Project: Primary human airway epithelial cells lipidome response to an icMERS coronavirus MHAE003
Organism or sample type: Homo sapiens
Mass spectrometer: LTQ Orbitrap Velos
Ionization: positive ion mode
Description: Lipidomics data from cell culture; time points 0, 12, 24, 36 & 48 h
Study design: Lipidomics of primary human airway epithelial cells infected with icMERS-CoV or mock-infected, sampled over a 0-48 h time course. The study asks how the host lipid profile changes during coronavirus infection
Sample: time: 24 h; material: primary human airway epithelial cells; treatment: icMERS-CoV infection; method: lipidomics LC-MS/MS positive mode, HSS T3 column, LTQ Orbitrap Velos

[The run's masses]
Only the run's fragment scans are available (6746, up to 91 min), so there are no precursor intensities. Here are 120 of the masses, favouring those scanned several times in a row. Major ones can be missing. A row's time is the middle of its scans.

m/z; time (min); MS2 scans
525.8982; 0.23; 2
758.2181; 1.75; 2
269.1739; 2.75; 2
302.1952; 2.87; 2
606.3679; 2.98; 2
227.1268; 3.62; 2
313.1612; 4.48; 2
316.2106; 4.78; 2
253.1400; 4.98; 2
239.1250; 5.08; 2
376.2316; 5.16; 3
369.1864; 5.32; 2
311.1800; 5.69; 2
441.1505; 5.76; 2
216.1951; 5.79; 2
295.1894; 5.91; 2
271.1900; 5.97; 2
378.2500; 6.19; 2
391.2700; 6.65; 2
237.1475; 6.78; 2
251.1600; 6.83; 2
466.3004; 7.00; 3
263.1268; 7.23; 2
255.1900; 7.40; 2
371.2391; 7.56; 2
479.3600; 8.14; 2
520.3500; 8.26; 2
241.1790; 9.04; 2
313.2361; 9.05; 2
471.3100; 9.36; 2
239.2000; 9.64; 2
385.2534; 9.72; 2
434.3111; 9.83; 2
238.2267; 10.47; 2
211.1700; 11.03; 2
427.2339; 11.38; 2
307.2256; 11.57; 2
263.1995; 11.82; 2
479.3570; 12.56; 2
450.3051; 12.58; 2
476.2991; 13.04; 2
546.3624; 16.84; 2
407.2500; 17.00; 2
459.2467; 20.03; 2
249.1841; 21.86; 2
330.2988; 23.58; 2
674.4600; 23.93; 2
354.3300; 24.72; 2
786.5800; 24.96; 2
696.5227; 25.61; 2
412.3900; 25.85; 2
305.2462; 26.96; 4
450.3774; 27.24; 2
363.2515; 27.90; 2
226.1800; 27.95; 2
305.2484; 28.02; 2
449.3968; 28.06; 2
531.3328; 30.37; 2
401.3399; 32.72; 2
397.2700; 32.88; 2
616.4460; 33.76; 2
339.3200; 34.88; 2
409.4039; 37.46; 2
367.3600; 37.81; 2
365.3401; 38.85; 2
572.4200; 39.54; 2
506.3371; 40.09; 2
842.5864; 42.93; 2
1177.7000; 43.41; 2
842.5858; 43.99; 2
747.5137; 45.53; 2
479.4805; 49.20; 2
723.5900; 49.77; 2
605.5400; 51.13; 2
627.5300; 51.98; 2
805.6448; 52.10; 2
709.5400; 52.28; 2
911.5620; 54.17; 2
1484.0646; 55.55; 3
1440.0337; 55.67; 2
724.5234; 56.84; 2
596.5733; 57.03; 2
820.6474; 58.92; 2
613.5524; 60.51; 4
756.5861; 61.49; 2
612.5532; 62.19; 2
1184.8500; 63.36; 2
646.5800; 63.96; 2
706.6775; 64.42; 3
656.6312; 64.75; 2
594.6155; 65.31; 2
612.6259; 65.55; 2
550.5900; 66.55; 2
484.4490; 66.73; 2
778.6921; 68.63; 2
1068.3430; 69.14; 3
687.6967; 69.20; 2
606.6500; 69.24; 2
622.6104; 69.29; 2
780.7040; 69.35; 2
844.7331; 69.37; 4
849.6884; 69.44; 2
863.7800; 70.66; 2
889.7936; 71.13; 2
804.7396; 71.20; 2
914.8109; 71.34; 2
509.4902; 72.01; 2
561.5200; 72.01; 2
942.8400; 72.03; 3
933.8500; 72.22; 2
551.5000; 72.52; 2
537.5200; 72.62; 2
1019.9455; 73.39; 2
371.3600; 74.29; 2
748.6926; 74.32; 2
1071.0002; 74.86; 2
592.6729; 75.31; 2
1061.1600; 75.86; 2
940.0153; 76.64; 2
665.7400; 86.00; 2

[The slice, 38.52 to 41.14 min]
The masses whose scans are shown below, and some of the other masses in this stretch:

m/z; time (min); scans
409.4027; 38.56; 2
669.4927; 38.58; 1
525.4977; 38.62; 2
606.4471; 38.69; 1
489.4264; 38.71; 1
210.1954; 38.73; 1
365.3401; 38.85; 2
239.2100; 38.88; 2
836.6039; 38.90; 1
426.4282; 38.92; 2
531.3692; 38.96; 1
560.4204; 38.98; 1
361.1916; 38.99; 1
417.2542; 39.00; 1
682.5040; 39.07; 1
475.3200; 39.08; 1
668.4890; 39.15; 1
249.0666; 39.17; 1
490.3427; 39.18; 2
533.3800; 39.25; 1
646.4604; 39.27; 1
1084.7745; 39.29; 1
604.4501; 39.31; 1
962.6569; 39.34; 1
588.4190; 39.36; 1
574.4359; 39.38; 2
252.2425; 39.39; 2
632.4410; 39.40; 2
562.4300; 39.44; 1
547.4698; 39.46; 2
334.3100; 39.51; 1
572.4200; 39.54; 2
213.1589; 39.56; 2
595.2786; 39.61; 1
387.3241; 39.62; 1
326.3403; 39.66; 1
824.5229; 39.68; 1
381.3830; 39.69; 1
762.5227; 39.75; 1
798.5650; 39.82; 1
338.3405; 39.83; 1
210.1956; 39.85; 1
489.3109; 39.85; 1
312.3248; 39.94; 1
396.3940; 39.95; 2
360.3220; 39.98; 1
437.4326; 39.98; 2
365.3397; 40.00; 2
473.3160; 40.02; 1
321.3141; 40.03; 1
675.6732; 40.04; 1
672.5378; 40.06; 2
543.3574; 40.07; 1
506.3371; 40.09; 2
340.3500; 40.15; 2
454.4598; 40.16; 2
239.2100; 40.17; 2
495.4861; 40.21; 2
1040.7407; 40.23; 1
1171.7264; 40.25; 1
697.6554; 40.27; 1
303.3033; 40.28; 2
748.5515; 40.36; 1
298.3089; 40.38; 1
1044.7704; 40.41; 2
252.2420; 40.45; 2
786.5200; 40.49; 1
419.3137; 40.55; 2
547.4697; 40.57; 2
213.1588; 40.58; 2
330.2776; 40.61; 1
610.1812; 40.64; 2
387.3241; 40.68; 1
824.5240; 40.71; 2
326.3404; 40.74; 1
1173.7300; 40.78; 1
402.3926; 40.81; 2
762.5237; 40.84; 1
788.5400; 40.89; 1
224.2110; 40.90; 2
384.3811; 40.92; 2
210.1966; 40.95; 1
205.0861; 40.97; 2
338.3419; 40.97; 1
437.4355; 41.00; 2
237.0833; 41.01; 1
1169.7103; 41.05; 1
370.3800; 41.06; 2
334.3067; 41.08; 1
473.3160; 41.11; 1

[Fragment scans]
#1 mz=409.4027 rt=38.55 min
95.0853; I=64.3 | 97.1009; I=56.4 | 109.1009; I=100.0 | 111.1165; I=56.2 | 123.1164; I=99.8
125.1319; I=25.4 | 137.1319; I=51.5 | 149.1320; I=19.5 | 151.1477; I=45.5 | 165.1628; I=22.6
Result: Ion C27H53O2+, likely [M+H]+ of C27H52O2; structure open.
Peaks:
  95.0853: C7H11+
  97.1009: C7H13+
  109.1009: C8H13+
  111.1165: C8H15+
  123.1164: C9H15+
  125.1319: C9H17+
  137.1319: C10H17+
  149.1320: C11H17+
  151.1477: C11H19+
  165.1628: C12H21+

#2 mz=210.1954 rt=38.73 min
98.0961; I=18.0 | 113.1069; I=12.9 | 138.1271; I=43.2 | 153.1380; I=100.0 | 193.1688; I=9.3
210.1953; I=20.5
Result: Ion C12H24N3+, likely [M+H]+ of C12H23N3; structure open.
Peaks:
  98.0961: C6H12N+
  113.1069: C6H13N2+ (loss of C6H11N)
  138.1271: C9H16N+ (loss of C3H8N2)
  153.1380: C9H17N2+ (loss of C3H7N)
  193.1688: C12H21N2+ (loss of NH3)
  210.1953: precursor

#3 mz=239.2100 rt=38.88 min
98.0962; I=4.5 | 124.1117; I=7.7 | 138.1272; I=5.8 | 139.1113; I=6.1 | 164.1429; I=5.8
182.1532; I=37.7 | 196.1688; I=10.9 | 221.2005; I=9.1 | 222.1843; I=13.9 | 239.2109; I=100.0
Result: Ion C14H27N2O+, likely [M+H]+ of C14H26N2O; structure open.
Peaks:
  98.0962: C6H12N+
  124.1117: C8H14N+
  138.1272: C9H16N+
  139.1113: C9H15O+
  164.1429: C11H18N+ (loss of C3H9NO)
  182.1532: C11H20NO+ (loss of C3H7N)
  196.1688: C12H22NO+ (loss of C2H5N)
  221.2005: C14H25N2+ (loss of H2O)
  222.1843: C14H24NO+ (loss of NH3)
  239.2109: precursor

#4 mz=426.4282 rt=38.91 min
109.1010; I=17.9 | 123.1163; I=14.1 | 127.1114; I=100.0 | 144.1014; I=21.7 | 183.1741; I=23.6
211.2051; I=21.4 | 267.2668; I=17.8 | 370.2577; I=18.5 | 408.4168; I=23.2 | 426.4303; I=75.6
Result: Ion C27H56NO2+; neutral C27H55NO2, RDBE 1; structure open.
Peaks:
  109.1010: C8H13+
  123.1163: C9H15+
  127.1114: C8H15O+
  144.1014: C7H14NO2+
  183.1741: C12H23O+
  211.2051: C14H27O+
  267.2668: C18H35O+
  408.4168: C27H54NO+ (loss of H2O)
  426.4303: precursor

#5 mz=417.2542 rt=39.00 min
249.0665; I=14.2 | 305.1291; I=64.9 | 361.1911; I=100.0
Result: Ion C25H38O3P+, likely [M+H]+ of C25H37O3P; structure open. Likely class: Benzene and substituted derivatives.
Peaks:
  249.0665: C13H14O3P+
  305.1291: C17H22O3P+
  361.1911: C21H30O3P+ (loss of C4H8)
Chance of each structure for C25H37O3P [M+H]+:
  CC(C)(C)c1ccc(OP(C)(=O)Oc2ccc(C(C)(C)C)cc2C(C)(C)C)cc1 (in silico), p=0.08
  Cc1ccc(OP(O)Oc2ccc(C(C)(C)C)cc2C(C)(C)C)c(C(C)(C)C)c1, p=0.05
  Cc1cc(C(C)(C)C)ccc1OP(O)Oc1ccc(C(C)(C)C)cc1C(C)(C)C, p=0.04
  other, p=0.83

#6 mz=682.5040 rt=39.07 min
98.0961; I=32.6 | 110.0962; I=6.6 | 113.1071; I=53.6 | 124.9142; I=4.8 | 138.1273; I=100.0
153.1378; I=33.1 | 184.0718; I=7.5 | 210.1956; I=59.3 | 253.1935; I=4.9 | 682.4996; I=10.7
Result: Small ions: 153.1378 C9H17N2+, 138.1273 C9H16N+, 113.1071 C6H13N2+, 110.0962 C7H12N+, 98.0961 C6H12N+. Formula: undetermined. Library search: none.

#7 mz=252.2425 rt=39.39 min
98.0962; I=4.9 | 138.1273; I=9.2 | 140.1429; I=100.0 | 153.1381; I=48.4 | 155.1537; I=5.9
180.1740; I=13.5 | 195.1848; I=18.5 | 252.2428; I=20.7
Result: Ion C15H30N3+, likely [M+H]+ of C15H29N3; structure open.
Peaks:
  98.0962: C6H12N+
  138.1273: C9H16N+
  140.1429: C9H18N+
  153.1381: C9H17N2+ (loss of C6H13N)
  155.1537: C9H19N2+ (loss of C6H11N)
  180.1740: C12H22N+ (loss of C3H8N2)
  195.1848: C12H23N2+ (loss of C3H7N)
  252.2428: precursor

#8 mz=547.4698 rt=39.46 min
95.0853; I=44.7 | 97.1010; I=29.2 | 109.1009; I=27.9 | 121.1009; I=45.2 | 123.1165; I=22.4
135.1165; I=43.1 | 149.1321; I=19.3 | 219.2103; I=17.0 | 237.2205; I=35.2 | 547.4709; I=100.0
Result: Ion C35H63O4+, likely [M+H-H2O]+ of C35H64O5; structure open. Likely class: Glycerolipids.
Peaks:
  95.0853: C7H11+
  97.1010: C7H13+
  109.1009: C8H13+
  121.1009: C9H13+
  123.1165: C9H15+
  135.1165: C10H15+
  149.1321: C11H17+
  219.2103: C16H27+
  237.2205: C16H29O+
  547.4709: precursor

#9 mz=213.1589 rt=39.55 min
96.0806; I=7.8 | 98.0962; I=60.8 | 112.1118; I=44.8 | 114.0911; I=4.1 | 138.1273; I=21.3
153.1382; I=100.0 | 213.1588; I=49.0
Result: Ion C11H21N2O2+, likely [M+H]+ of C11H20N2O2; structure open.
Peaks:
  96.0806: C6H10N+
  98.0962: C6H12N+
  112.1118: C7H14N+
  114.0911: C6H12NO+ (loss of C5H9NO)
  138.1273: C9H16N+ (loss of C2H5NO2)
  153.1382: C9H17N2+ (loss of C2H4O2)
  213.1588: precursor

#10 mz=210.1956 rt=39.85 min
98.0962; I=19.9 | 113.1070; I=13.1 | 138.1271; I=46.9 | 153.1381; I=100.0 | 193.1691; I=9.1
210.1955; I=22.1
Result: Ion C12H24N3+, likely [M+H]+ of C12H23N3; structure open.
Peaks:
  98.0962: C6H12N+
  113.1070: C6H13N2+ (loss of C6H11N)
  138.1271: C9H16N+ (loss of C3H8N2)
  153.1381: C9H17N2+ (loss of C3H7N)
  193.1691: C12H21N2+ (loss of NH3)
  210.1955: precursor

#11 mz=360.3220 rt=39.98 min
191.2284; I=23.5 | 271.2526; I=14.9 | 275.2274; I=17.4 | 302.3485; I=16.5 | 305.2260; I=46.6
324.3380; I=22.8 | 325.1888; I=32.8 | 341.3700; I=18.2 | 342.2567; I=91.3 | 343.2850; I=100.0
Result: Ion formula probably C22H43NNaO+. This ion alone may not settle the call.

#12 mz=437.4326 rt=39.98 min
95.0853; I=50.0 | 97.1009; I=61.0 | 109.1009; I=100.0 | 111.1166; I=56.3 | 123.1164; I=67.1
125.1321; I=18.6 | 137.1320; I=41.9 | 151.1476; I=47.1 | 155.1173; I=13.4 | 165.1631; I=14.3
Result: Ion C29H57O2+, likely [M+H]+ of C29H56O2; structure open.
Peaks:
  95.0853: C7H11+
  97.1009: C7H13+
  109.1009: C8H13+
  111.1166: C8H15+
  123.1164: C9H15+
  125.1321: C9H17+
  137.1320: C10H17+
  151.1476: C11H19+
  165.1631: C12H21+

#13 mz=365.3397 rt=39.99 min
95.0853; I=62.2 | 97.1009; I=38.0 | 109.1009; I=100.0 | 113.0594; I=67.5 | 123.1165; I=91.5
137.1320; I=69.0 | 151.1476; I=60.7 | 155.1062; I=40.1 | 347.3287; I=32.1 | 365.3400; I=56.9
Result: Composition C24H45O2+; not identified further.
Peaks:
  95.0853: C7H11+
  97.1009: C7H13+
  109.1009: C8H13+
  113.0594: C6H9O2+
  123.1165: C9H15+
  137.1320: C10H17+
  151.1476: C11H19+
  155.1062: C9H15O2+
  347.3287: C24H43O+ (loss of H2O)
  365.3400: precursor

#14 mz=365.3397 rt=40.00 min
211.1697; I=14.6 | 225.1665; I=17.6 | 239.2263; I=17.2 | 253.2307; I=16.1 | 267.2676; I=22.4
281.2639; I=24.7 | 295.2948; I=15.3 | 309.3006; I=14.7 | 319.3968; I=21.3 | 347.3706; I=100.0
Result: Composition C24H45O2+; not identified further. A better scan would help confirm this. Much of the strong signal is not assigned to this ion.

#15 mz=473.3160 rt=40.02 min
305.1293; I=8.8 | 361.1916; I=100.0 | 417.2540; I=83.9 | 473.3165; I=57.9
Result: Ion C29H46O3P+, likely [M+H]+ of C29H45O3P; structure open. Likely class: Benzene and substituted derivatives.
Peaks:
  305.1293: C17H22O3P+
  361.1916: C21H30O3P+
  417.2540: C25H38O3P+ (loss of C4H8)
  473.3165: precursor

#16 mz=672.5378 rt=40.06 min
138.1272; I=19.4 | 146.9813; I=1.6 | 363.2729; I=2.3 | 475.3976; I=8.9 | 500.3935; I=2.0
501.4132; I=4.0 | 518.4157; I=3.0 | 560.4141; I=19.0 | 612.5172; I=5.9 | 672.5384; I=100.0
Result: Precursor loses C2H4O2 to 612.5172. Ranked ion formulas (unconfirmed): C38H74NO8+, score 0.81. The first would be C38H73NO8 as [M+H]+. Under C38H74NO8+: assigned ions: 612.5172 C36H70NO6+, 560.4141 C30H58NO8+, 501.4132 C29H57O6+, 500.3935 C28H54NO6+, 475.3976 C27H55O6+, 363.2729 C19H39O6+, 138.1272 C9H16N+. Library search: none.

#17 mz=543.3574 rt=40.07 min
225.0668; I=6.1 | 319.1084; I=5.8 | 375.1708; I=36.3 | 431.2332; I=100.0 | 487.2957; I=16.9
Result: Ion C33H52O4P+, likely [M+H]+ of C33H51O4P; structure open.
Peaks:
  225.0668: C11H14O3P+
  319.1084: C17H20O4P+
  375.1708: C21H28O4P+
  431.2332: C25H36O4P+
  487.2957: C29H44O4P+ (loss of C4H8)
Chance of each structure for C33H51O4P [M+H]+:
  CCC(C)OP1(=O)Oc2c(cc(C(C)(C)C)cc2C(C)(C)C)Cc2cc(C(C)(C)C)cc(C(C)(C)C)c2O1, p=0.14
  other, p=0.86

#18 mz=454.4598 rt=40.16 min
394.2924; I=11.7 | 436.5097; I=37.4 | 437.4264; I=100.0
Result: Ion formula probably C29H60NO2+.

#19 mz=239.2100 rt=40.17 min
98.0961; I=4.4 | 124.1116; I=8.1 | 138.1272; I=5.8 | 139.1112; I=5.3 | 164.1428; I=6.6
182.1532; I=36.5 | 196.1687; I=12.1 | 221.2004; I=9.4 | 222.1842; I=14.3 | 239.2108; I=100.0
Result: Ion C14H27N2O+, likely [M+H]+ of C14H26N2O; structure open.
Peaks:
  98.0961: C6H12N+
  124.1116: C8H14N+
  138.1272: C9H16N+
  139.1112: C9H15O+
  164.1428: C11H18N+ (loss of C3H9NO)
  182.1532: C11H20NO+ (loss of C3H7N)
  196.1687: C12H22NO+ (loss of C2H5N)
  221.2004: C14H25N2+ (loss of H2O)
  222.1842: C14H24NO+ (loss of NH3)
  239.2108: precursor

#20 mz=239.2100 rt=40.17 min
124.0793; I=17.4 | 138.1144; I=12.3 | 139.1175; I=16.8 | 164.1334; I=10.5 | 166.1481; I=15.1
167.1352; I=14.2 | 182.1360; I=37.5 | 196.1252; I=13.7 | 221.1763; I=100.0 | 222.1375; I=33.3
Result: Composition C14H27N2O+; not identified further. A better scan would help confirm this. Much of the strong signal is not assigned to this ion.

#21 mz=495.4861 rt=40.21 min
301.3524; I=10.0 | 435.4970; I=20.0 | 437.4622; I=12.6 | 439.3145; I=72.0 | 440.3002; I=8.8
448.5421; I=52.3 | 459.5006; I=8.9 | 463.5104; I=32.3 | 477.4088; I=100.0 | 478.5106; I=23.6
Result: Composition C31H63N2O2+; not identified further. A better scan would help confirm this. Much of the strong signal is not assigned to this ion.

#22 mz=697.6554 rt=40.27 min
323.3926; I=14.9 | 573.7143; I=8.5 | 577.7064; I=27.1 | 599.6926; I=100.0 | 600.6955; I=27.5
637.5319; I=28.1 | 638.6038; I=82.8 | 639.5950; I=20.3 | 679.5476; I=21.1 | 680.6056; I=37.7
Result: Reads as inorganic or metal-containing ion.

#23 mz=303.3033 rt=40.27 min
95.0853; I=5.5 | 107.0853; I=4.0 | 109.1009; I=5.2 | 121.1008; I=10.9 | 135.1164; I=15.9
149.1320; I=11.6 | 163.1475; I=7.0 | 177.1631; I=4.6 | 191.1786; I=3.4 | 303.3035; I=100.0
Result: Composition C22H39+; not identified further.
Peaks:
  95.0853: C7H11+
  107.0853: C8H11+
  109.1009: C8H13+
  121.1008: C9H13+
  135.1164: C10H15+
  149.1320: C11H17+
  163.1475: C12H19+
  177.1631: C13H21+
  191.1786: C14H23+
  303.3035: precursor
Chance of each structure for C22H38 [M+H]+:
  CCC=CCC=CCC=CCC=CCCCCCCCCC (in silico), p=0.11
  other, p=0.89

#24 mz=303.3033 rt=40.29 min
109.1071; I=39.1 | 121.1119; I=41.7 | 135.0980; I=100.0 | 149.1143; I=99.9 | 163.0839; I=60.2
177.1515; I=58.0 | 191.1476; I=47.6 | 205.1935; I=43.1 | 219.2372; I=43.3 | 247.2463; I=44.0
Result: Composition C22H39+; not identified further. A better scan would help confirm this. Much of the strong signal is not assigned to this ion.

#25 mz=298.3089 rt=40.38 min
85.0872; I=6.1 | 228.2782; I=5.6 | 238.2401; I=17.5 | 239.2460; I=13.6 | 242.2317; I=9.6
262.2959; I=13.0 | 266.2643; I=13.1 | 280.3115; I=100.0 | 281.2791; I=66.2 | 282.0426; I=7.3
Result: Ion formula probably C19H40NO+. Much of the strong signal is not assigned to this ion.

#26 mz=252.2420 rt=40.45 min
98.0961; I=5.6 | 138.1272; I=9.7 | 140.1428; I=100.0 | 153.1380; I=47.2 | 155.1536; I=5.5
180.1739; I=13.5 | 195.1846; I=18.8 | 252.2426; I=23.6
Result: Ion C15H30N3+, likely [M+H]+ of C15H29N3; structure open.
Peaks:
  98.0961: C6H12N+
  138.1272: C9H16N+
  140.1428: C9H18N+
  153.1380: C9H17N2+ (loss of C6H13N)
  155.1536: C9H19N2+ (loss of C6H11N)
  180.1739: C12H22N+ (loss of C3H8N2)
  195.1846: C12H23N2+ (loss of C3H7N)
  252.2426: precursor

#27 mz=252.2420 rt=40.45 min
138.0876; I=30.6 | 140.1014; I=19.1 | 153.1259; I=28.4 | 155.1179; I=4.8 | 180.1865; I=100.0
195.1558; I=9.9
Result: Ion C15H30N3+, likely [M+H]+ of C15H29N3; structure open. A better scan would help confirm this.

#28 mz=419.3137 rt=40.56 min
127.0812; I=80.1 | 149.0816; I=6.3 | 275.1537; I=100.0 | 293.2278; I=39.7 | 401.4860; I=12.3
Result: Composition C26H43O4+; not identified further. A better scan would help confirm this. Much of the strong signal is not assigned to this ion.

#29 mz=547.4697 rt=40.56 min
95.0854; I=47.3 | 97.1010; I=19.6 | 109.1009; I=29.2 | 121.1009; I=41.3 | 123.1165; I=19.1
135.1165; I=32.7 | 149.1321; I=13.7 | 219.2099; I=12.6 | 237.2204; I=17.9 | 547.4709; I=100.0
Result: Ion C35H63O4+, likely [M+H-H2O]+ of C35H64O5; structure open. Likely class: Glycerolipids.
Peaks:
  95.0854: C7H11+
  97.1010: C7H13+
  109.1009: C8H13+
  121.1009: C9H13+
  123.1165: C9H15+
  135.1165: C10H15+
  149.1321: C11H17+
  219.2099: C16H27+
  237.2204: C16H29O+
  547.4709: precursor

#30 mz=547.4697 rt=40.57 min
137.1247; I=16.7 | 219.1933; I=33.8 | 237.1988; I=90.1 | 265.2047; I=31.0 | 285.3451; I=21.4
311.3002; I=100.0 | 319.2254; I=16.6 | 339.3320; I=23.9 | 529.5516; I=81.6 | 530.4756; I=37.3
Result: Composition C35H63O4+; not identified further. A better scan would help confirm this. Much of the strong signal is not assigned to this ion.

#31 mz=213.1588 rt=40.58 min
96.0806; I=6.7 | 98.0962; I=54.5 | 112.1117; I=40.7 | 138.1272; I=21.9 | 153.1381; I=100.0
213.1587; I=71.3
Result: Composition C11H21N2O2+; not identified further.
Peaks:
  96.0806: C6H10N+
  98.0962: C6H12N+
  112.1117: C7H14N+
  138.1272: C9H16N+ (loss of C2H5NO2)
  153.1381: C9H17N2+ (loss of C2H4O2)
  213.1587: precursor

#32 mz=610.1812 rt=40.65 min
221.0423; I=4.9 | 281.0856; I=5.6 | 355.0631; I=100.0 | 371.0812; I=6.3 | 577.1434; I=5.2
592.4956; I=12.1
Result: Reads as siloxane background ion.

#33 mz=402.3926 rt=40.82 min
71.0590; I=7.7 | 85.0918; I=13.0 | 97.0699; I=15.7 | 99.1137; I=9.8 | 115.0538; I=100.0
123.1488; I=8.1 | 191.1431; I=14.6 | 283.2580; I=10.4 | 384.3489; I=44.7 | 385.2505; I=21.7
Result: Ion formula probably C24H52NO3+.

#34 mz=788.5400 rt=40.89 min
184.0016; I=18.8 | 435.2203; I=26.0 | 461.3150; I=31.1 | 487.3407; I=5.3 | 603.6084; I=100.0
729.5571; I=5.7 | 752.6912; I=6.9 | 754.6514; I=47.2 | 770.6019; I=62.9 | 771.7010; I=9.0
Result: Ion formula probably C42H79NO10P+. Likely class: Glycerophospholipids.
Peaks:
  461.3150: C27H43NO5+•
  603.6084: C41H79O2+

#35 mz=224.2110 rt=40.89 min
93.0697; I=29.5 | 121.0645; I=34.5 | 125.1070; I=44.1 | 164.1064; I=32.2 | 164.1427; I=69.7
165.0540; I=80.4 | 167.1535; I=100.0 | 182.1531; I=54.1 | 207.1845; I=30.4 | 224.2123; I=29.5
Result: Ion formula probably C13H26N3+. The call may need more than this one scan.
Peaks:
  93.0697: C7H9+
  125.1070: C7H13N2+ (loss of C6H13N)
  164.1427: C11H18N+ (loss of C2H8N2)
  167.1535: C10H19N2+ (loss of C3H7N)
  207.1845: C13H23N2+ (loss of NH3)
  224.2123: precursor

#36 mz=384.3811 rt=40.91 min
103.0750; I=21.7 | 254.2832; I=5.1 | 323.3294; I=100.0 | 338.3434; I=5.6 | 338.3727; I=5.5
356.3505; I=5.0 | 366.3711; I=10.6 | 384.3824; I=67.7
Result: Ion formula probably C24H50NO2+.
Peaks:
  103.0750: C5H11O2+
  254.2832: C17H36N+
  323.3294: C22H43O+ (loss of C2H7NO)
  356.3505: C22H46NO2+ (loss of C2H4)
  366.3711: C24H48NO+ (loss of H2O)
  384.3824: precursor

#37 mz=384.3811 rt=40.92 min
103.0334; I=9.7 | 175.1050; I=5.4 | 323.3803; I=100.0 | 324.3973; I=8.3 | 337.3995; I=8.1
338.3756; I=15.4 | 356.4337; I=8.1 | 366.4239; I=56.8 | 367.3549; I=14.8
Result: Ion formula probably C24H50NO2+. A better scan would help confirm this. Much of the strong signal is not assigned to this ion.

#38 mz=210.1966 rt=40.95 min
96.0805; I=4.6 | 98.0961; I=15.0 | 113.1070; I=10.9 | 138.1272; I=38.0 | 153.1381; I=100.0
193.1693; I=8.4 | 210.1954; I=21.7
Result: Ion C12H24N3+, likely [M+H]+ of C12H23N3; structure open.
Peaks:
  96.0805: C6H10N+
  98.0961: C6H12N+
  113.1070: C6H13N2+ (loss of C6H11N)
  138.1272: C9H16N+ (loss of C3H8N2)
  153.1381: C9H17N2+ (loss of C3H7N)
  193.1693: C12H21N2+ (loss of NH3)
  210.1954: precursor

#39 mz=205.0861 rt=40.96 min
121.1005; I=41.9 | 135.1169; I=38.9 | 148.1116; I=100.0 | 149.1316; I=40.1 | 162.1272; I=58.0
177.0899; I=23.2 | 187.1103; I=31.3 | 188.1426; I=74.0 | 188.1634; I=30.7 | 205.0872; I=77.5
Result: Ion formula probably C12H13O3+. The call may need more than this one scan.

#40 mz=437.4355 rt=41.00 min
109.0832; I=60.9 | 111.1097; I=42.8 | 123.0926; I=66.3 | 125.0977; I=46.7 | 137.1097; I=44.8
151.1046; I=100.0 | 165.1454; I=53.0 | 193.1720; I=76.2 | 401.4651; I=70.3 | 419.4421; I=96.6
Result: Composition C29H57O2+; not identified further. A better scan would help confirm this. Much of the strong signal is not assigned to this ion.

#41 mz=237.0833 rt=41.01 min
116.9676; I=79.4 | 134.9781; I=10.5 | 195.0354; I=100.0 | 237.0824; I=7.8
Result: Reads as inorganic or metal-containing ion.

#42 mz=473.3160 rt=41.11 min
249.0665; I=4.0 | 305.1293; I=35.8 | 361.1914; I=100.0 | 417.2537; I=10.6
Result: Ion C29H46O3P+, likely [M+H]+ of C29H45O3P; structure open. Likely class: Benzene and substituted derivatives.
Peaks:
  249.0665: C13H14O3P+
  305.1293: C17H22O3P+
  361.1914: C21H30O3P+
  417.2537: C25H38O3P+ (loss of C4H8)

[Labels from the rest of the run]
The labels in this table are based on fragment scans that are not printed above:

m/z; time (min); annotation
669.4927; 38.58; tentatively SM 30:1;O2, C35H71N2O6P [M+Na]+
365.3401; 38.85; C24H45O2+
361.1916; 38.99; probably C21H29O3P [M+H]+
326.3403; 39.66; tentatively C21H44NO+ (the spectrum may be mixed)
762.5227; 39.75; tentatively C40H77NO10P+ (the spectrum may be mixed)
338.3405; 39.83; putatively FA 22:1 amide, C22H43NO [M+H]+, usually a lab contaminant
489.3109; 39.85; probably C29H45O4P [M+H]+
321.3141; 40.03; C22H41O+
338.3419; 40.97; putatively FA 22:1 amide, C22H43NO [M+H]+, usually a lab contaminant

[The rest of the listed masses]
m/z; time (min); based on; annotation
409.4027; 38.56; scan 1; probably C27H52O2 [M+H]+
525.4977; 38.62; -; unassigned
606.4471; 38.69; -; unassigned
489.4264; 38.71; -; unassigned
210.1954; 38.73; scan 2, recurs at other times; probably C12H23N3 [M+H]+ (perhaps background, or a peak's tail)
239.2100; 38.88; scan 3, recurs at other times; probably C14H26N2O [M+H]+ (perhaps background, or a peak's tail)
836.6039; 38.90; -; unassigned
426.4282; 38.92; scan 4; C27H56NO2+
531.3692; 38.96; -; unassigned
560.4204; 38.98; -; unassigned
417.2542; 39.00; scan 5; probably C25H37O3P [M+H]+
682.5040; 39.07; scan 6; unassigned
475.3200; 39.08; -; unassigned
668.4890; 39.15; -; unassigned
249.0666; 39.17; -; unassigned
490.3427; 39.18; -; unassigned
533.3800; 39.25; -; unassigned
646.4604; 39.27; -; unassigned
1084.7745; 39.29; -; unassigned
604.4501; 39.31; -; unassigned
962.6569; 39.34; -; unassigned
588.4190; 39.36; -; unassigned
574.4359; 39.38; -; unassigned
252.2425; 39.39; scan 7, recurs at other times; probably C15H29N3 [M+H]+ (perhaps background, or a peak's tail)
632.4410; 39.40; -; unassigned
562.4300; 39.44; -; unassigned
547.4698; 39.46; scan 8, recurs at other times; probably C35H64O5 [M+H-H2O]+ (perhaps background, or a peak's tail)
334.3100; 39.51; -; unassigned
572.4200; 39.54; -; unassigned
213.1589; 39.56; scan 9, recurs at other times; probably C11H20N2O2 [M+H]+ (perhaps background, or a peak's tail)
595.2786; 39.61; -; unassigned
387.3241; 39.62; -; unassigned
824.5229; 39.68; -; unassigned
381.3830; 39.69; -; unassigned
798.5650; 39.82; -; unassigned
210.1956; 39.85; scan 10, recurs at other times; probably C12H23N3 [M+H]+ (perhaps background, or a peak's tail)
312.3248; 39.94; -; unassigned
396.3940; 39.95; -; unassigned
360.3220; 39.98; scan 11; tentatively C22H43NNaO+
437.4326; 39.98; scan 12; probably C29H56O2 [M+H]+
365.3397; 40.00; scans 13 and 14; C24H45O2+
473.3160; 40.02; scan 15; probably C29H45O3P [M+H]+
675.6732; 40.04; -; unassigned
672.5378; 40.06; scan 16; unassigned
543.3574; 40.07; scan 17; probably C33H51O4P [M+H]+
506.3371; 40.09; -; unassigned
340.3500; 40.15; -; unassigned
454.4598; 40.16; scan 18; tentatively C29H60NO2+
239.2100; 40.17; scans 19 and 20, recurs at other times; probably C14H26N2O [M+H]+ (perhaps background, or a peak's tail)
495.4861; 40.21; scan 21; probably C31H63N2O2+ (the spectrum may be mixed)
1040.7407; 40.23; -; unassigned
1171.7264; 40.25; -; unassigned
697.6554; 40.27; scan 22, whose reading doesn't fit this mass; unassigned
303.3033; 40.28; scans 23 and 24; C22H39+
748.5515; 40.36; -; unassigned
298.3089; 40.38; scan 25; tentatively C19H40NO+ (the spectrum may be mixed)
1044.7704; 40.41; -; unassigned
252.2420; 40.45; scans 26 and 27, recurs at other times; probably C15H29N3 [M+H]+ (perhaps background, or a peak's tail)
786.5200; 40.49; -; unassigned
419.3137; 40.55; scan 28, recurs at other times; probably C26H43O4+ (the spectrum may be mixed) (perhaps background, or a peak's tail)
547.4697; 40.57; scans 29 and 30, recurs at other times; probably C35H64O5 [M+H-H2O]+ (perhaps background, or a peak's tail)
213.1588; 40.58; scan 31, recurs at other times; C11H21N2O2+ (perhaps background, or a peak's tail)
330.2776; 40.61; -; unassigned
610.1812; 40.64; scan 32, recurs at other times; probably a siloxane background ion (perhaps background, or a peak's tail)
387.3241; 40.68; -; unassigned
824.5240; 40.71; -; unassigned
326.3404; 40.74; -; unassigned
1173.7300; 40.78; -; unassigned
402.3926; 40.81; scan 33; tentatively C24H52NO3+
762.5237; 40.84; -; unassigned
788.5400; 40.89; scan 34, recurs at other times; tentatively C42H79NO10P+ (perhaps background, or a peak's tail)
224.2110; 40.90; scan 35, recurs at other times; tentatively C13H26N3+ (perhaps background, or a peak's tail)
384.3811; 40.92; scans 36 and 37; tentatively C24H50NO2+
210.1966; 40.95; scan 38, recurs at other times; probably C12H23N3 [M+H]+ (perhaps background, or a peak's tail)
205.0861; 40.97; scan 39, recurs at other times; tentatively C12H13O3+ (perhaps background, or a peak's tail)
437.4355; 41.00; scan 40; probably C29H57O2+ (the spectrum may be mixed)
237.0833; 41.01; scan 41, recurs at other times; probably an inorganic or metal-containing ion (perhaps background, or a peak's tail)
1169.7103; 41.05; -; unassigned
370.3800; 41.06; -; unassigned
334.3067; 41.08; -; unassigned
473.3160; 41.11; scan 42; probably C29H45O3P [M+H]+